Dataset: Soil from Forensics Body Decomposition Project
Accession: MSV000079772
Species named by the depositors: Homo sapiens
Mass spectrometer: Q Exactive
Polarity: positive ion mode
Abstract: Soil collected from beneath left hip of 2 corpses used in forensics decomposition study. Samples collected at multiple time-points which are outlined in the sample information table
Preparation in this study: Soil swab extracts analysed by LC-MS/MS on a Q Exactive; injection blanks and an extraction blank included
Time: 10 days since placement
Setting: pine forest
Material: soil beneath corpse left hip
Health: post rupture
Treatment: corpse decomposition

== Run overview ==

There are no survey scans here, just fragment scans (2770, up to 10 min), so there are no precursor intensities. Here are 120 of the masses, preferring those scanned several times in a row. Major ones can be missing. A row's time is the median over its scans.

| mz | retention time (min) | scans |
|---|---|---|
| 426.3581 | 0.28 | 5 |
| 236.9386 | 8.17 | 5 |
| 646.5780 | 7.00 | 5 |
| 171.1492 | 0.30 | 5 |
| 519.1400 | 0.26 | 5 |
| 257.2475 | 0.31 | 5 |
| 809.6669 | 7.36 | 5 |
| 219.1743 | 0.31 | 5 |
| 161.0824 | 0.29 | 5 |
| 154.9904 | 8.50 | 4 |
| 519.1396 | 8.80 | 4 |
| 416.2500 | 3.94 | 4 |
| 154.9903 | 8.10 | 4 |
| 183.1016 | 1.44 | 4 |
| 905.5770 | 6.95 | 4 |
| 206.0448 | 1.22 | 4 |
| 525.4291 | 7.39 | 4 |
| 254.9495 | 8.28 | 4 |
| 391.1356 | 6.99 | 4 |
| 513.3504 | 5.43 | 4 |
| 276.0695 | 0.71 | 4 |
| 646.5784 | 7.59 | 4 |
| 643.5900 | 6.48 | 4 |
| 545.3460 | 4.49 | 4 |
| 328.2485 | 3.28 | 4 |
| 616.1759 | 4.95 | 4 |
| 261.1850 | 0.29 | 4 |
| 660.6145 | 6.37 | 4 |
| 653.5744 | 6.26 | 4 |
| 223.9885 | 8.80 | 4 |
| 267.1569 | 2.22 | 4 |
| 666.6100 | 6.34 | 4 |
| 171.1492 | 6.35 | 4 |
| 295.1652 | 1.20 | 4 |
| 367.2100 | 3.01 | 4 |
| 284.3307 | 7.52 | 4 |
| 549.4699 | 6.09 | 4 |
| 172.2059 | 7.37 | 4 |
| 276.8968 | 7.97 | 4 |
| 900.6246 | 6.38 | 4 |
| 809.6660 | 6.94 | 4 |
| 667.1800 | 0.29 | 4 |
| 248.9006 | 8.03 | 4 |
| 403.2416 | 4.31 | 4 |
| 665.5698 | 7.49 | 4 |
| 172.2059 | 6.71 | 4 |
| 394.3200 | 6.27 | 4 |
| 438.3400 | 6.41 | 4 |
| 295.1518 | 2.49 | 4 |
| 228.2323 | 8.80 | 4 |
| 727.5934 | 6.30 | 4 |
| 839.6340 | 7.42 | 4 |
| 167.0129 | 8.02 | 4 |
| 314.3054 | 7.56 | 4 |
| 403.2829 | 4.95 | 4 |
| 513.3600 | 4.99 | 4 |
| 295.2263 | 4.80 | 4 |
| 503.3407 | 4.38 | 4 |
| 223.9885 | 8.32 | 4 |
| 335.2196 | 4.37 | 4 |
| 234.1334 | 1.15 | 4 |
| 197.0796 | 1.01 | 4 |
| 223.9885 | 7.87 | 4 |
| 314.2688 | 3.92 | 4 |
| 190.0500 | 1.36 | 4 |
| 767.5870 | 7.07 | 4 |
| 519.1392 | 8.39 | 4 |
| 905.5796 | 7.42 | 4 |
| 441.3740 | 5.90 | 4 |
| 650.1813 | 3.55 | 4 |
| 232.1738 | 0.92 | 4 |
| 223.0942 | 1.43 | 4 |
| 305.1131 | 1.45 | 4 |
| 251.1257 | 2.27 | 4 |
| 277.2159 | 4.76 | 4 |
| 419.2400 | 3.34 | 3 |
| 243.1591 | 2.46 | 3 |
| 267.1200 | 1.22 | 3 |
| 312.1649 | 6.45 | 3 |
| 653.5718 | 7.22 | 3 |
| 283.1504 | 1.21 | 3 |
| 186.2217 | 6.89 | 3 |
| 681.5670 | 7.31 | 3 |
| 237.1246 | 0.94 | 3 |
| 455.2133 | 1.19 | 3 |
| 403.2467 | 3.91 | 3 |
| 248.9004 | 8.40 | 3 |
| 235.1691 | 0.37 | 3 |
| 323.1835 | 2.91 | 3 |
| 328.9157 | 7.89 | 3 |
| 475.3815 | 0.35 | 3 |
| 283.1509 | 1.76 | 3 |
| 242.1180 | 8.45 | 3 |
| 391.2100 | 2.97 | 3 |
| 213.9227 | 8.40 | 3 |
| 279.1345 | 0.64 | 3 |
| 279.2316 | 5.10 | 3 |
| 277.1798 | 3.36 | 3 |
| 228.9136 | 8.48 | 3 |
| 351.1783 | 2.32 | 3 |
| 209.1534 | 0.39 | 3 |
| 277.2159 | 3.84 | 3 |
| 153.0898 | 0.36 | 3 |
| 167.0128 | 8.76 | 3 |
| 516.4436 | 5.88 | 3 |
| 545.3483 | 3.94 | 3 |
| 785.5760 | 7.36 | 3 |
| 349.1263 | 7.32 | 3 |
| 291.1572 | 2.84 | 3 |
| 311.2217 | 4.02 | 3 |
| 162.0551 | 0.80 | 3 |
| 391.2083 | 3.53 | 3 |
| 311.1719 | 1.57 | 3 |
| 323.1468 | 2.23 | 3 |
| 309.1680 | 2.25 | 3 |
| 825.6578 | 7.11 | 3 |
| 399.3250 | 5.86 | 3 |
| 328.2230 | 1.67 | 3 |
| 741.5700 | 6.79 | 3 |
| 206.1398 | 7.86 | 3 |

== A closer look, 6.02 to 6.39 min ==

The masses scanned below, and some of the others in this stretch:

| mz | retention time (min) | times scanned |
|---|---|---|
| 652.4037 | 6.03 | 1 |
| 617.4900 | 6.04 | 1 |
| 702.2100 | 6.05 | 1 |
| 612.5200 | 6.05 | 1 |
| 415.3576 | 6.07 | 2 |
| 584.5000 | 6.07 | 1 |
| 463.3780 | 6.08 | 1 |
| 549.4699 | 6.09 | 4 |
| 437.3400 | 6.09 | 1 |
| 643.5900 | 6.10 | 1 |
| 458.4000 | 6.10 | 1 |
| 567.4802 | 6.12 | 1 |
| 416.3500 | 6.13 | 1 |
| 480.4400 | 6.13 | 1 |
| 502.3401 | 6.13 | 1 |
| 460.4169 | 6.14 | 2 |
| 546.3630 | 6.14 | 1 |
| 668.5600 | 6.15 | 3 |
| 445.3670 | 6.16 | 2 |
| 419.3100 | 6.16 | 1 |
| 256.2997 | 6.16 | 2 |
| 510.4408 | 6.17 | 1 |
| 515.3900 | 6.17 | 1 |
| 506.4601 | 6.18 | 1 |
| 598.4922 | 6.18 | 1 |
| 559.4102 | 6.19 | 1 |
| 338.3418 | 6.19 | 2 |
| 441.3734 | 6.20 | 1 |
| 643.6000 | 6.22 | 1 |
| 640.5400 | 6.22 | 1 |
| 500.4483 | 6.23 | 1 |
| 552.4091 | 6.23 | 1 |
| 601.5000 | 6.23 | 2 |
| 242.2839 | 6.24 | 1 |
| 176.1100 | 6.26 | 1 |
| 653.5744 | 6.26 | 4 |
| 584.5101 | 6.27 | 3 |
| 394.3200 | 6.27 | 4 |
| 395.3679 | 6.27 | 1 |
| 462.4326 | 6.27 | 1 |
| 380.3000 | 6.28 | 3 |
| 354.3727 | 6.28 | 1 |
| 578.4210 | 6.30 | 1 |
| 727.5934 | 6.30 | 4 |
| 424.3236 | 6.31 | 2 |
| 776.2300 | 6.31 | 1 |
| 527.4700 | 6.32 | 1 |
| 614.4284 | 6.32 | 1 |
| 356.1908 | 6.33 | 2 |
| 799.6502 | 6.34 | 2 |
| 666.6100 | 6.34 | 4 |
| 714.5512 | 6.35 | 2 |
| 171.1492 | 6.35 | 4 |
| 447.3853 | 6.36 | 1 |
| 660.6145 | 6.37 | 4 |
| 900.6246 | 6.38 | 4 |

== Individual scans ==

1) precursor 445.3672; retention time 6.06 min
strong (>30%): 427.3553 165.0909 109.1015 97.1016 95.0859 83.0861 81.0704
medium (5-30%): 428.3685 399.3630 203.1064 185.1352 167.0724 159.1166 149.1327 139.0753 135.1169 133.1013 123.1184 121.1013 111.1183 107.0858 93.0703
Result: The ion is C29H49O3+. Confidence 1.00. Class: Steroids and steroid derivatives.
Peaks:
81.0704 C6H9+
83.0861 C6H11+
93.0703 C7H9+
95.0859 C7H11+
97.1016 C7H13+
107.0858 C8H11+
109.1015 C8H13+
139.0753 C8H11O2+
149.1327 C11H17+
165.0909 C10H13O2+
203.1064 C13H15O2+
399.3630 C28H47O+
427.3553 C29H47O2+
428.3685 C29H48O2+•

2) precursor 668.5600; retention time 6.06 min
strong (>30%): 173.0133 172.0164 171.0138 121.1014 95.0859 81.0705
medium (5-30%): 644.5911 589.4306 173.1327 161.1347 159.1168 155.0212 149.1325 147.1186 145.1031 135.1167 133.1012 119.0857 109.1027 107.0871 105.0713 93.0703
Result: Fragments with one fitting formula: 173.1327 C13H17+, 149.1325 C11H17+, 119.0857 C9H11+, 95.0859 C7H11+, 93.0703 C7H9+, 81.0705 C6H9+. No formula scored well. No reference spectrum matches.

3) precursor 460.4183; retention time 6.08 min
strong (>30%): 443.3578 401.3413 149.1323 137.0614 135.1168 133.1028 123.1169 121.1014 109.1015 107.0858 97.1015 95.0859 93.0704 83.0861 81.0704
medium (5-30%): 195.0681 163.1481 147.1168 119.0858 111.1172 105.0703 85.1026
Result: Fragments with one fitting formula: 163.1481 C12H19+, 149.1323 C11H17+, 123.1169 C9H15+, 119.0858 C9H11+, 111.1172 C8H15+, 109.1015 C8H13+, 107.0858 C8H11+, 105.0703 C8H9+, 97.1015 C7H13+, 95.0859 C7H11+, 93.0704 C7H9+, 83.0861 C6H11+, 81.0704 C6H9+. No formula scored well. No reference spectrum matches.

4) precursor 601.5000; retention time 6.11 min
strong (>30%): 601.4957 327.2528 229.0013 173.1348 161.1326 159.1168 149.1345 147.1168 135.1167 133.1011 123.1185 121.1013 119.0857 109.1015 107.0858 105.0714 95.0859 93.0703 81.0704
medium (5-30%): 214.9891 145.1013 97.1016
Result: Fragments with one fitting formula: 161.1326 C12H17+, 119.0857 C9H11+, 109.1015 C8H13+, 107.0858 C8H11+, 97.1016 C7H13+, 95.0859 C7H11+, 93.0703 C7H9+, 81.0704 C6H9+. No formula scored well. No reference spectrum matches.

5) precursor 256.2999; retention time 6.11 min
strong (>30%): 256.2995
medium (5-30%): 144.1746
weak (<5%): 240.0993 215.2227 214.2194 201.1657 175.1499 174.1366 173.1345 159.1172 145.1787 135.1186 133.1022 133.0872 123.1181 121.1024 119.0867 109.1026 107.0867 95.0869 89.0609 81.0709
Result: The ion is C17H38N+. Confidence 0.92. Class: Organonitrogen compounds. This scan alone may not settle the call.
Peaks:
144.1746 C9H22N+
256.2995 C17H38N+ precursor

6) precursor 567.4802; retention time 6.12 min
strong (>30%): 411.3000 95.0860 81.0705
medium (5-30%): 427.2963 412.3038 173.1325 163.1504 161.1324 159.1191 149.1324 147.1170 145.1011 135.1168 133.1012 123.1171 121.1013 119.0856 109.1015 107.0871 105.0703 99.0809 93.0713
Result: Fragments with one fitting formula: 173.1325 C13H17+, 161.1324 C12H17+, 149.1324 C11H17+, 123.1171 C9H15+, 119.0856 C9H11+, 109.1015 C8H13+, 105.0703 C8H9+, 95.0860 C7H11+, 81.0705 C6H9+. No formula scored well. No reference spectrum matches.

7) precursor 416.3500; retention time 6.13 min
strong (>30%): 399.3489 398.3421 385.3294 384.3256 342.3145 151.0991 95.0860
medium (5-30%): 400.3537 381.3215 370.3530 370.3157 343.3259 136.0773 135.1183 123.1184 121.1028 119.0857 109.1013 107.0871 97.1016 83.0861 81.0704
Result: Ion C27H46NO2+, likely [M+H]+ of C27H45NO2; structure open. Confidence 0.85. Class: Steroids and steroid derivatives.
Peaks:
81.0704 C6H9+
83.0861 C6H11+
95.0860 C7H11+
97.1016 C7H13+
109.1013 C8H13+
119.0857 C9H11+
151.0991 C9H13NO+•
342.3145 C24H40N+
384.3256 C26H42NO+
398.3421 C27H44NO+
399.3489 C27H45NO+•
Possible structures for C27H45NO2 [M+H]+ (probability):
CC(C)CCCC(C)C1CCC2C3CCC4CC(=NO)C5OC5C4(C)C3CCC12C: 6%
CC(C)CCCC(C)C1CCC2C3CC(=NO)C4=CC(O)CCC4(C)C3CCC12C: 4%
other: 90%

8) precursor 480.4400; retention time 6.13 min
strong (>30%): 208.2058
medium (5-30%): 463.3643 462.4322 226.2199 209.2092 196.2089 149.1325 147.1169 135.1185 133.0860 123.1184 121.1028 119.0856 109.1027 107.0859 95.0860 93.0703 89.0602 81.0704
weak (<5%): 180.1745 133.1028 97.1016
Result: Tentatively the lipid Cer 30:2;O2 (C30H57NO3, [M+H]+). Confidence 0.57.
Peaks:
81.0704 C6H9+
93.0703 C7H9+
95.0860 C7H11+
97.1016 C7H13+
107.0859 C8H11+
119.0856 C9H11+
149.1325 C11H17+
180.1745 C12H22N+
208.2058 C14H26N+
462.4322 C30H56NO2+

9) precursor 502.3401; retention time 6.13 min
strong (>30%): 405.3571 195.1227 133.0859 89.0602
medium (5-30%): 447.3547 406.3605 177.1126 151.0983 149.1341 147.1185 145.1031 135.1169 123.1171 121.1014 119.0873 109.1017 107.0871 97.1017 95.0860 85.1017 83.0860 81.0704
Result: Tentatively CCCCCCCCCCCCCCCOCCOCCOCCOCCOS(=O)(=O)O or a related isomer (C23H48O8S, [M+NH4]+). Confidence 0.63.
Peaks:
81.0704 C6H9+
83.0860 C6H11+
85.1017 C6H13+
89.0602 C4H9O2+
95.0860 C7H11+
97.1017 C7H13+
109.1017 C8H13+
123.1171 C9H15+
177.1126 C8H17O4+
195.1227 C8H19O5+
405.3571 C23H49O5+

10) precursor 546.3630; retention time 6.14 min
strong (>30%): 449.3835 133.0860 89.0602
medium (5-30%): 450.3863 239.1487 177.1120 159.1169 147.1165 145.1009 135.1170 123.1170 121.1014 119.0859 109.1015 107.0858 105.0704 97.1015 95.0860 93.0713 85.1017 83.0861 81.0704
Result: Ion C25H56NO9S+, likely [M+NH4]+ of C25H52O9S; structure open. Confidence 0.88. Class: Organic sulfuric acids and derivatives.
Peaks:
81.0704 C6H9+
83.0861 C6H11+
85.1017 C6H13+
89.0602 C4H9O2+
95.0860 C7H11+
97.1015 C7H13+
105.0704 C8H9+
107.0858 C8H11+
109.1015 C8H13+
119.0859 C9H11+
123.1170 C9H15+
177.1120 C8H17O4+
239.1487 C10H23O6+
449.3835 C25H53O6+
Possible structures for C25H52O9S [M+NH4]+ (probability):
CCCCCCCCCCCCCCCOCCOCCOCCOCCOCCOS(=O)(=O)O: 47%
other: 53%

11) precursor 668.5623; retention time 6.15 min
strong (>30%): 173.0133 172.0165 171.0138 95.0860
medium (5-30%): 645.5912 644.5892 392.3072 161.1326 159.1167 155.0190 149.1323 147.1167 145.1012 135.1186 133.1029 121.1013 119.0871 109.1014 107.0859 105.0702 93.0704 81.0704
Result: Fragments with one fitting formula: 161.1326 C12H17+, 149.1323 C11H17+, 109.1014 C8H13+, 107.0859 C8H11+, 105.0702 C8H9+, 95.0860 C7H11+, 93.0704 C7H9+, 81.0704 C6H9+. No formula scored well. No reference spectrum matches.

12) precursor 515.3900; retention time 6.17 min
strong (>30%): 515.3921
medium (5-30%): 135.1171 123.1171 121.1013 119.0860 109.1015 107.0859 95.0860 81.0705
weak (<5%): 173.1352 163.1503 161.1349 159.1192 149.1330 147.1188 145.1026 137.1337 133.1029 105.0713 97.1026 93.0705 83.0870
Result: Fragments with one fitting formula: 149.1330 C11H17+, 137.1337 C10H17+, 123.1171 C9H15+, 119.0860 C9H11+, 109.1015 C8H13+, 107.0859 C8H11+, 95.0860 C7H11+, 93.0705 C7H9+, 81.0705 C6H9+. No formula scored well. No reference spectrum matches.

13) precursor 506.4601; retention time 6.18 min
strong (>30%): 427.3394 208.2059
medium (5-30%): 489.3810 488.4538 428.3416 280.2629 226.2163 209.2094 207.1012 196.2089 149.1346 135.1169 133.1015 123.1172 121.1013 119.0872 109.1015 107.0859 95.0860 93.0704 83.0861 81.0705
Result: Fragments with one fitting formula: 123.1172 C9H15+, 109.1015 C8H13+, 107.0859 C8H11+, 95.0860 C7H11+, 93.0704 C7H9+, 83.0861 C6H11+, 81.0705 C6H9+. No formula scored well. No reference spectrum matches.

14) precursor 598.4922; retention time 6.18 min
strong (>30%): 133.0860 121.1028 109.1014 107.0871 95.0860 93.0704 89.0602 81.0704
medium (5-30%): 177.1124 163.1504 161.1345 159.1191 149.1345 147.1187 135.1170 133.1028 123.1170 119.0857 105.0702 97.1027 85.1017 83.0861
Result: Ion C31H68NO9+, likely [M+NH4]+ of C31H64O9; structure open. Confidence 0.94. Class: Organooxygen compounds.
Peaks:
81.0704 C6H9+
83.0861 C6H11+
85.1017 C6H13+
93.0704 C7H9+
95.0860 C7H11+
105.0702 C8H9+
109.1014 C8H13+
119.0857 C9H11+
123.1170 C9H15+
Possible structures for C31H64O9 [M+NH4]+ (probability):
CCCCCCCCCCCCCCCOCCOCCOCCOCCOCCOCCOCCOCCO: 35%
other: 65%

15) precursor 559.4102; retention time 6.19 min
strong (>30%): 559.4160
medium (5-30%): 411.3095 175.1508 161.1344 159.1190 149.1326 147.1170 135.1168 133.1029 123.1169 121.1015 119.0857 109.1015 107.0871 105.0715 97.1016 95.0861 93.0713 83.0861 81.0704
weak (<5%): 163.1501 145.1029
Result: Fragments with one fitting formula: 149.1326 C11H17+, 123.1169 C9H15+, 119.0857 C9H11+, 109.1015 C8H13+, 97.1016 C7H13+, 95.0861 C7H11+, 83.0861 C6H11+, 81.0704 C6H9+. No formula scored well. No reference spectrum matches.

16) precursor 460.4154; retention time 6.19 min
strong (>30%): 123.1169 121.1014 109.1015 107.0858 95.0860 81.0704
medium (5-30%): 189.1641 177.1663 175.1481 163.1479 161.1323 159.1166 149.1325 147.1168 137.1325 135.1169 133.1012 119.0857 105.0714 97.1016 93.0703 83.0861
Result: Ion C30H54NO2+, likely [M+NH4]+ of C30H50O2; structure open. Confidence 0.94. Class: Prenol lipids.
Peaks:
81.0704 C6H9+
83.0861 C6H11+
93.0703 C7H9+
95.0860 C7H11+
97.1016 C7H13+
107.0858 C8H11+
109.1015 C8H13+
119.0857 C9H11+
123.1169 C9H15+
137.1325 C10H17+
149.1325 C11H17+
161.1323 C12H17+
163.1479 C12H19+
175.1481 C13H19+
189.1641 C14H21+
Possible structures for C30H50O2 [M+NH4]+ (probability):
diepoxysqualene, CC(=CCCC=C(C)CCC=C(C)CCC1OC1(C)C)CCC=C(C)CCC1OC1(C)C: 20%
CC(=CCCC=C(C)CCC1OC1(C)C)CCC=C(C)CCC=C(C)CCC1OC1(C)C: 3%
other: 77%

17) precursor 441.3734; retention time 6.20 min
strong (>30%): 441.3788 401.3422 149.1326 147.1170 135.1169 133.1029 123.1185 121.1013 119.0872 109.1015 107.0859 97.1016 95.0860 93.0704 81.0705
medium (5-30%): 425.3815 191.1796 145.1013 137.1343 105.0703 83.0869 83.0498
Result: Tentative formulas, best first: C30H49O2+ 0.88. If C30H49O2+: assigned ions: 401.3422 C27H45O2+, 191.1796 C14H23+, 149.1326 C11H17+, 109.1015 C8H13+, 107.0859 C8H11+, 105.0703 C8H9+, 97.1016 C7H13+, 95.0860 C7H11+, 93.0704 C7H9+, 83.0498 C5H7O+, 81.0705 C6H9+. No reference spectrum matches.

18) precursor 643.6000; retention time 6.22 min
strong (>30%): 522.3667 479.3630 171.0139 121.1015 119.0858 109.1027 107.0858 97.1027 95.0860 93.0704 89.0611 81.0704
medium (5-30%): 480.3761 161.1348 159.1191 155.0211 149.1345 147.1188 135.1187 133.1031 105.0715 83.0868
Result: Fragments with one fitting formula: 119.0858 C9H11+, 107.0858 C8H11+, 95.0860 C7H11+, 93.0704 C7H9+, 81.0704 C6H9+. No formula scored well. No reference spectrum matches.

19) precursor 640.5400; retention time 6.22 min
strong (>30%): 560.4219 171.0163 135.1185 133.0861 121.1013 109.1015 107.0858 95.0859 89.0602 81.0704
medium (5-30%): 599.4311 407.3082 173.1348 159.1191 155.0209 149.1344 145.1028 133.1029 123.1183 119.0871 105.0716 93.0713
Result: Fragments with one fitting formula: 109.1015 C8H13+, 107.0858 C8H11+, 95.0859 C7H11+, 89.0602 C4H9O2+, 81.0704 C6H9+. No formula scored well. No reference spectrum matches.

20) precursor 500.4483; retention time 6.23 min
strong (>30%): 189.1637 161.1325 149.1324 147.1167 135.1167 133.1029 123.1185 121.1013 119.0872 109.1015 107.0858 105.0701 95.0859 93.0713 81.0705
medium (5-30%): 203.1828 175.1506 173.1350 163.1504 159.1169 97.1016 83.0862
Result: Ion C33H58NO2+, likely [M+NH4]+ of C33H54O2; structure open. Confidence 0.94. Class: Prenol lipids.
Peaks:
81.0705 C6H9+
83.0862 C6H11+
95.0859 C7H11+
97.1016 C7H13+
105.0701 C8H9+
107.0858 C8H11+
109.1015 C8H13+
149.1324 C11H17+
161.1325 C12H17+
189.1637 C14H21+

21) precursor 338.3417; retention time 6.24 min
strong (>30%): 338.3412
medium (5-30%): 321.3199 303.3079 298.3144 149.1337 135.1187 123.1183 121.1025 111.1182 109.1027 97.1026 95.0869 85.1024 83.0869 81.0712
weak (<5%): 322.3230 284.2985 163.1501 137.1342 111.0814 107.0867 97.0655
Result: The ion is C22H44NO+. This scan alone may not settle the call.

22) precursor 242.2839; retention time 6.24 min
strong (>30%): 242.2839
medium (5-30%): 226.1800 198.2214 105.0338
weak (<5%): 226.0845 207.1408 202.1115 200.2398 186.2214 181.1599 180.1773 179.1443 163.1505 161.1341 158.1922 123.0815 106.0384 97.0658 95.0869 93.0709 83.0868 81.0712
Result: Ion formula probably C16H36N+. This spectrum alone may not be enough to confirm it.

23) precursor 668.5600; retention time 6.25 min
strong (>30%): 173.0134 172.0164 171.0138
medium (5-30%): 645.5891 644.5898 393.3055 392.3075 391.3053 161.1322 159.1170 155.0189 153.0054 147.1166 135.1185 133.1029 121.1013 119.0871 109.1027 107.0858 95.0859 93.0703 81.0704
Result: Fragments with one fitting formula: 161.1322 C12H17+, 107.0858 C8H11+, 95.0859 C7H11+, 93.0703 C7H9+, 81.0704 C6H9+. No formula scored well. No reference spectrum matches.

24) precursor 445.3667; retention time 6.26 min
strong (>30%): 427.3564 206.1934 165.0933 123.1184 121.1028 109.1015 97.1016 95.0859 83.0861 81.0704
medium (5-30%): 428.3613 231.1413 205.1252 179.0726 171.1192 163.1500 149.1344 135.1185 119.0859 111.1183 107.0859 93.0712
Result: Ion formula probably C29H49O3+. This ion alone may not settle the call. Much of the strong signal is not assigned to this ion.

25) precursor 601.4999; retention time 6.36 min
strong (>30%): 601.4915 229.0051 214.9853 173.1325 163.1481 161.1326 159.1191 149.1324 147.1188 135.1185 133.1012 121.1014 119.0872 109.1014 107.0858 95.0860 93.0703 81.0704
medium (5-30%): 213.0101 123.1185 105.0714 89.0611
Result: Fragments with one fitting formula: 173.1325 C13H17+, 163.1481 C12H19+, 161.1326 C12H17+, 149.1324 C11H17+, 109.1014 C8H13+, 107.0858 C8H11+, 95.0860 C7H11+, 93.0703 C7H9+, 81.0704 C6H9+. No formula scored well. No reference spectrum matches.

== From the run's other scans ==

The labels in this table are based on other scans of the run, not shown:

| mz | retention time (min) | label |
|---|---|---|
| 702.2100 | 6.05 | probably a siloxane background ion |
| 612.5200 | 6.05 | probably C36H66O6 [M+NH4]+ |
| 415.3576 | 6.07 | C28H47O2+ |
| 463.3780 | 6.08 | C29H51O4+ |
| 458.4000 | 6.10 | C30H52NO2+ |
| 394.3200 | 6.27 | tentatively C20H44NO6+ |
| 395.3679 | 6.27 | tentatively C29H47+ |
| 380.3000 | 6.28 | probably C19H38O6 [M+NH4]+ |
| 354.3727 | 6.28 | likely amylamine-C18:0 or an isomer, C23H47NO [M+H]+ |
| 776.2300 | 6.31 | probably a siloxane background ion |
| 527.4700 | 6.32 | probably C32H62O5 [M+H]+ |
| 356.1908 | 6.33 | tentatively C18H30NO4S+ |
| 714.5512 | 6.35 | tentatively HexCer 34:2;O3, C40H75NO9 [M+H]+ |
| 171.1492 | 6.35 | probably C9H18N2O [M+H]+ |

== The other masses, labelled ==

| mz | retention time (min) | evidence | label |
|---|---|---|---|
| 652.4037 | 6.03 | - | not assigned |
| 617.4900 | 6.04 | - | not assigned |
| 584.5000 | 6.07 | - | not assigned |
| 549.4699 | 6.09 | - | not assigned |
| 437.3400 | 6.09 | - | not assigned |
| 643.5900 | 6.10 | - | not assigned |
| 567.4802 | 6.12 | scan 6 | not assigned |
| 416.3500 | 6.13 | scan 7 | probably C27H45NO2 [M+H]+ |
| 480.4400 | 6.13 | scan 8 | tentatively Cer 30:2;O2, C30H57NO3 [M+H]+ |
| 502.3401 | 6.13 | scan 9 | tentatively CCCCCCCCCCCCCCCOCCOCCOCCOCCOS(=O)(=O)O or an isomer, C23H48O8S [M+NH4]+, usually a lab contaminant |
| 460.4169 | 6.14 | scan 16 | probably C30H50O2 [M+NH4]+ |
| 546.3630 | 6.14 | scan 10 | probably C25H52O9S [M+NH4]+ |
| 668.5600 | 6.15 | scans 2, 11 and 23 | not assigned |
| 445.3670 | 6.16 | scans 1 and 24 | C29H49O3+ |
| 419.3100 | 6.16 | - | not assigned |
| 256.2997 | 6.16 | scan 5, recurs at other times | probably C17H38N+ (perhaps background, or a peak's tail) |
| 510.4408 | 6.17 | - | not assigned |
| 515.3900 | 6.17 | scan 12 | not assigned |
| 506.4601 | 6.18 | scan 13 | not assigned |
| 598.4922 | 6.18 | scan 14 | probably C31H64O9 [M+NH4]+ |
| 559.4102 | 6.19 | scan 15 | not assigned |
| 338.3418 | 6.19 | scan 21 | probably C22H44NO+ |
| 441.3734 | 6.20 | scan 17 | not assigned |
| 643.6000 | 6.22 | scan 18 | not assigned |
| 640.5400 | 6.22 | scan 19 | not assigned |
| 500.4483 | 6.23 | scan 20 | probably C33H54O2 [M+NH4]+ |
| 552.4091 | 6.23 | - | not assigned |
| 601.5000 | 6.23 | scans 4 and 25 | not assigned |
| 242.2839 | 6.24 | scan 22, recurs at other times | tentatively C16H36N+ (perhaps background, or a peak's tail) |
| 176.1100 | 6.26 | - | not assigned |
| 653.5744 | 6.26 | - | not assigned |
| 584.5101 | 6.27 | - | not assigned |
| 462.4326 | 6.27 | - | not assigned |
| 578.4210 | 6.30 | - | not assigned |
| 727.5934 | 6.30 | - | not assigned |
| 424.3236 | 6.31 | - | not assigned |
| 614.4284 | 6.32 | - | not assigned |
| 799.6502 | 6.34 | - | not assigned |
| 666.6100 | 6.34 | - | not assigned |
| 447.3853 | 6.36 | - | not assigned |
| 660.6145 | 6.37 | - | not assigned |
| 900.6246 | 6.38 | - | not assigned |